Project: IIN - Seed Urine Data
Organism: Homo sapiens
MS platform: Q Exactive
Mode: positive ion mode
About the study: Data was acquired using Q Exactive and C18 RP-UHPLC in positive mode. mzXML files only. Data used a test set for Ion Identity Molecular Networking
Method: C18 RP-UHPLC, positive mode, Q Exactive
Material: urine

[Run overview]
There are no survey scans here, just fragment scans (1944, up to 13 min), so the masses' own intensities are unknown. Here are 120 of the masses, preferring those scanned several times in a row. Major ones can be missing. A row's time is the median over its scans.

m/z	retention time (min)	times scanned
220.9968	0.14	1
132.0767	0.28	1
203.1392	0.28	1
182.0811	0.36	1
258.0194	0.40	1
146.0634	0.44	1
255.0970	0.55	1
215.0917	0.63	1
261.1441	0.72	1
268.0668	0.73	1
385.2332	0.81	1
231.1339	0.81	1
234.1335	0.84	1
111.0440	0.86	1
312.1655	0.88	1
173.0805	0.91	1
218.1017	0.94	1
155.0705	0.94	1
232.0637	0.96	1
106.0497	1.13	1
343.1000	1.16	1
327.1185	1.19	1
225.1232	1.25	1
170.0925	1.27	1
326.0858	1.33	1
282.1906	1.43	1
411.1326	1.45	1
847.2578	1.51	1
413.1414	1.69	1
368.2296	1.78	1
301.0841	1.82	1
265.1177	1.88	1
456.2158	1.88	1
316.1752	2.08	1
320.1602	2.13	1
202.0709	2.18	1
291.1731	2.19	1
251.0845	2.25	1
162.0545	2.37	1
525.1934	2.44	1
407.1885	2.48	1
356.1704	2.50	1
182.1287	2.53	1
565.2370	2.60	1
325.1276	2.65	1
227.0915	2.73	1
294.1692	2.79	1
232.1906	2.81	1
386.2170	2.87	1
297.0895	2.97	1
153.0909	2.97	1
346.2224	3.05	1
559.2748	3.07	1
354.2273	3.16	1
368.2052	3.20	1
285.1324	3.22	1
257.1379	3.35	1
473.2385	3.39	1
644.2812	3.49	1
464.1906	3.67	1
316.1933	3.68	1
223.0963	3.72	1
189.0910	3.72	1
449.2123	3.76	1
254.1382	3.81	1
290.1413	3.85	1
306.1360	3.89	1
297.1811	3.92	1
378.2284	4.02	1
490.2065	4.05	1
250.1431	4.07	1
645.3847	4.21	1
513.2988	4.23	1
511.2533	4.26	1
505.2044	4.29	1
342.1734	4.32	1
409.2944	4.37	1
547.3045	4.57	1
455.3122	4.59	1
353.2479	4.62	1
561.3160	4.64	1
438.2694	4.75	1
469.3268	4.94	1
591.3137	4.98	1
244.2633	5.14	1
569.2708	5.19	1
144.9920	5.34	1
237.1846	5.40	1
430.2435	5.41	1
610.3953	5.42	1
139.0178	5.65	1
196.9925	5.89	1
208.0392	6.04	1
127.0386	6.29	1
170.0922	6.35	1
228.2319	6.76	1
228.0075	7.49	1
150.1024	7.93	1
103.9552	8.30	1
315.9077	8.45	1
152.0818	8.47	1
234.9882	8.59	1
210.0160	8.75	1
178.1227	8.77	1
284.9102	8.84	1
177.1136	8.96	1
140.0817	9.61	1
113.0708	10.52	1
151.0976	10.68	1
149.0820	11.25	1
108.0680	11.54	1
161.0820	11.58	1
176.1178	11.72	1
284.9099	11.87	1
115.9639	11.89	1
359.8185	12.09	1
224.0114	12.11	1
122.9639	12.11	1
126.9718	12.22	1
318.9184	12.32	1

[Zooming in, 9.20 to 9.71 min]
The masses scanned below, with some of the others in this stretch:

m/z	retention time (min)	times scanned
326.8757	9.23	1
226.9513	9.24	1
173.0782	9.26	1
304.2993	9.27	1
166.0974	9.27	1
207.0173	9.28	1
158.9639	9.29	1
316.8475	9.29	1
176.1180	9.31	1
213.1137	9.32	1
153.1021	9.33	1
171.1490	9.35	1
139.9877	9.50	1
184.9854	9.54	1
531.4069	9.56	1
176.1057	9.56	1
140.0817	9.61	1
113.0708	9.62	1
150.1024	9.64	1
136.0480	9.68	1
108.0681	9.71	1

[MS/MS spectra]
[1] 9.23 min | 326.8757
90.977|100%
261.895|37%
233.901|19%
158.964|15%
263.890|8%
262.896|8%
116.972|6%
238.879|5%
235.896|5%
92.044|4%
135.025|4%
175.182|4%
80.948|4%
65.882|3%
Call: Reads as inorganic or metal-containing ion. Estimated probability 0.80.

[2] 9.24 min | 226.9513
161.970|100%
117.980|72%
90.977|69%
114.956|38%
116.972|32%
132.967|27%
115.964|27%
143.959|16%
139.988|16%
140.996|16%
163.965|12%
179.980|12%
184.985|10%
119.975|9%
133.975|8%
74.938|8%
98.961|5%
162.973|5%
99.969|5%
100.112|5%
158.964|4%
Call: Reads as salt cluster ion. Estimated probability 0.80.

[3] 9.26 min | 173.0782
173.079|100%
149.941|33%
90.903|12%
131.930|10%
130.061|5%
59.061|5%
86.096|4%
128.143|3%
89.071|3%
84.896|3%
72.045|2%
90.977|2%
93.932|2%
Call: Reads as inorganic or metal-containing ion. This scan alone may not settle the call. Estimated probability 0.78.

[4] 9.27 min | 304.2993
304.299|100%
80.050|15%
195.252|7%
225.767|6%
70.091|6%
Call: Ion formula C21H38N+; adduct and structure open.

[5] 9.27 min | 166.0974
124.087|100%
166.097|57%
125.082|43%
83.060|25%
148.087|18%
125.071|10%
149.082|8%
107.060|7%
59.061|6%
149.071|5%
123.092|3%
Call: Likely formula C8H11N3O ([M+H]+, ion C8H12N3O+). Estimated probability 0.88.
Fragment ions: 59.061: C2H7N2+; 83.060: C4H7N2+ loss of C4H5NO; 107.060: C6H7N2+ loss of C2H5NO; 124.087: C6H10N3+ loss of C2H2O; 125.071: C6H9N2O+ loss of C2H3N; 148.087: C8H10N3+ loss of H2O; 149.071: C8H9N2O+ loss of NH3; 166.097: precursor
Candidates for C8H11N3O [M+H]+, with the chance of each: N-(2,5-dimethylpyrimidin-4-yl)acetamide, CC(=O)Nc1nc(C)ncc1C (in silico), p=9%; CC(=O)Nc1cnc(C)nc1C (in silico), p=4%; CC(=O)Nc1nc(C)cnc1C (in silico), p=4%; other, p=83%

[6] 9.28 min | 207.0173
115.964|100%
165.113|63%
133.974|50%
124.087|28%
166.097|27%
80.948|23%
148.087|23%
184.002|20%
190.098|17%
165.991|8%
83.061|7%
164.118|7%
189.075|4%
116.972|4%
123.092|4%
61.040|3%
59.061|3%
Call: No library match. No formula scored well. By mass alone: 83.061 C4H7N2+.

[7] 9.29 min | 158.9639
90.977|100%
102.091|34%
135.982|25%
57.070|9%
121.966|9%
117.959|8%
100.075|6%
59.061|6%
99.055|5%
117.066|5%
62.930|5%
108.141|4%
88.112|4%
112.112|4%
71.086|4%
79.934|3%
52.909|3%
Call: Reads as salt cluster ion. Estimated probability 0.80.

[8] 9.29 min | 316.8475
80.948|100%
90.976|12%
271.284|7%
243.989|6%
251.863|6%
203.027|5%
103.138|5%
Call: Reads as inorganic or metal-containing ion. Estimated probability 0.80.

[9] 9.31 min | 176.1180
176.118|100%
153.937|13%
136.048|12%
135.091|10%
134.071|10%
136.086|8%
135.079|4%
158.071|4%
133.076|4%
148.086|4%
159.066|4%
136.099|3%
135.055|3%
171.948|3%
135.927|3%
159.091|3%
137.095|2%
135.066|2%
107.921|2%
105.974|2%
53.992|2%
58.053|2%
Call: Tentative composition C10H14N3+. Estimated probability 0.66.
Fragment ions: 133.076: C8H9N2+ loss of C2H5N; 134.071: C7H8N3+ loss of C3H6; 135.079: C7H9N3+•; 135.091: C8H11N2+ loss of C2H3N; 136.086: C7H10N3+ loss of C3H4; 136.099: C8H12N2+•; 137.095: C7H11N3+•; 148.086: C8H10N3+ loss of C2H4; 159.091: C10H11N2+ loss of NH3; 176.118: precursor

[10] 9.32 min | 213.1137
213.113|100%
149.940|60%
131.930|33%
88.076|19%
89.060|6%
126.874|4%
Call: Reads as inorganic or metal-containing ion. This scan alone may not settle the call. Estimated probability 0.74.

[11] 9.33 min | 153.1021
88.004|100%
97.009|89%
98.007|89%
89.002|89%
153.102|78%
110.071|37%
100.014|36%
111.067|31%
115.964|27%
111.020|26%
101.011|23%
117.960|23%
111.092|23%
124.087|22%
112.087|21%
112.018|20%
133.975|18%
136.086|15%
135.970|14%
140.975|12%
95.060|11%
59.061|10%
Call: Tentative composition C8H13N2O+. This spectrum alone may not be enough to confirm it. Some main peaks are unassigned, so the spectrum may be mixed.

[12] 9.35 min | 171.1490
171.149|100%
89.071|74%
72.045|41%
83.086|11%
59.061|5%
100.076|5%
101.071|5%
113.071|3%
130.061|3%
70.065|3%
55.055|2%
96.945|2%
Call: Likely formula C9H18N2O ([M+H]+, ion C9H19N2O+). Estimated probability 0.89.
Fragment ions: 59.061: C2H7N2+; 72.045: C3H6NO+ loss of C6H13N; 83.086: C6H11+ loss of C3H8N2O; 89.071: C3H9N2O+ loss of C6H10; 100.076: C5H10NO+ loss of C4H9N; 101.071: C4H9N2O+ loss of C5H10; 171.149: precursor
Candidates for C9H18N2O [M+H]+, with the chance of each: 3-Cyclohexyl-1,1-dimethylurea, CN(C)C(=O)NC1CCCCC1, p=28%; other, p=72%

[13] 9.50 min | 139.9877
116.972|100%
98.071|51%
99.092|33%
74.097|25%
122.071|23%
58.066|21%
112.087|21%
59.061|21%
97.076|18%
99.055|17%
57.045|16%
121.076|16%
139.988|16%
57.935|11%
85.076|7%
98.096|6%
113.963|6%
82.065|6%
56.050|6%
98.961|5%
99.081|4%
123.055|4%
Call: Likely nickel adduct ion: NiC4H6N2+. Estimated probability 0.60.

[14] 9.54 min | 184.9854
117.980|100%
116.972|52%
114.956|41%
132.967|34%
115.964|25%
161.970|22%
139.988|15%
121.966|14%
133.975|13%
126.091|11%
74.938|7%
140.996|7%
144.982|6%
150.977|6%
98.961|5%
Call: Reads as inorganic or metal-containing ion. Estimated probability 0.80.

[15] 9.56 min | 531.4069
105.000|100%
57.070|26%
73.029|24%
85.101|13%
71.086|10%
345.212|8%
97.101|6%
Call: Likely CCCCCCCCCCCCOC(=O)CCSCCC(=O)OCCCCCCC(O)CCCCC or a close isomer (C30H58O5S, [M+H]+). Estimated probability 0.86. Class: Carboxylic acids and derivatives.
Fragment ions: 57.070: C4H9+; 71.086: C5H11+; 73.029: C3H5O2+; 85.101: C6H13+; 97.101: C7H13+; 105.000: C3H5O2S+

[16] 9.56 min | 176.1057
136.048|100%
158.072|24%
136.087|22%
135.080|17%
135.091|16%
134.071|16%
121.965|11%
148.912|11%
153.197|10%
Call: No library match. No formula scored well. By mass alone: 135.091 C8H11N2+, 134.071 C7H8N3+.

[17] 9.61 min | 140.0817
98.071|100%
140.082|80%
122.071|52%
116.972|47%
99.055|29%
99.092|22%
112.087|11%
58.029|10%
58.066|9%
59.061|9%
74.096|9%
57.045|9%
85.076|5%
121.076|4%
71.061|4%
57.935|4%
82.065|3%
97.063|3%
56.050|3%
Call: Likely formula C6H9N3O ([M+H]+, ion C6H10N3O+). Estimated probability 0.84.
Fragment ions: 57.045: C2H5N2+ loss of C4H5NO; 58.029: C2H4NO+ loss of C4H6N2; 58.066: C3H8N+ loss of C3H2N2O; 59.061: C2H7N2+ loss of C4H3NO; 85.076: C4H9N2+ loss of C2HNO; 98.071: C4H8N3+ loss of C2H2O; 99.055: C4H7N2O+ loss of C2H3N; 112.087: C5H10N3+ loss of CO; 122.071: C6H8N3+ loss of H2O; 140.082: precursor

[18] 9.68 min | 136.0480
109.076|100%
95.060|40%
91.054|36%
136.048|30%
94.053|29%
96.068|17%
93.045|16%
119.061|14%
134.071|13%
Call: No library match. No formula scored well.

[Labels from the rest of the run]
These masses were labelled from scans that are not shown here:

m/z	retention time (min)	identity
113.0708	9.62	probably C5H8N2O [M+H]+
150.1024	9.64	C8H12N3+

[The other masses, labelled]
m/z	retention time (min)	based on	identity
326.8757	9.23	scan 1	probably an inorganic or metal-containing ion
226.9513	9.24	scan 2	probably a salt cluster ion
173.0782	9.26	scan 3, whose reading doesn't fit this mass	unassigned
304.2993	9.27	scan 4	probably C21H38N+
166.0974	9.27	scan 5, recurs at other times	probably C8H11N3O [M+H]+ (perhaps background, or a peak's tail)
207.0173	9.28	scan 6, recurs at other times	unassigned (perhaps background, or a peak's tail)
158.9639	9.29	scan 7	probably a salt cluster ion
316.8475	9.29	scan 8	probably an inorganic or metal-containing ion
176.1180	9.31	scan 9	tentatively C10H14N3+
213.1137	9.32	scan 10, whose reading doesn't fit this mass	unassigned
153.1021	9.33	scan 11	tentatively C8H13N2O+ (the spectrum may be mixed)
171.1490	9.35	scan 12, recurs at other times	probably C9H18N2O [M+H]+ (perhaps background, or a peak's tail)
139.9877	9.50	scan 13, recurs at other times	probably a nickel adduct ion (perhaps background, or a peak's tail)
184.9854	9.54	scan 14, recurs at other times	probably an inorganic or metal-containing ion (perhaps background, or a peak's tail)
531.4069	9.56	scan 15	likely CCCCCCCCCCCCOC(=O)CCSCCC(=O)OCCCCCCC(O)CCCCC or an isomer, C30H58O5S [M+H]+, usually a lab contaminant
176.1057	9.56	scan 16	unassigned
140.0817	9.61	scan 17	probably C6H9N3O [M+H]+
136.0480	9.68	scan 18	unassigned
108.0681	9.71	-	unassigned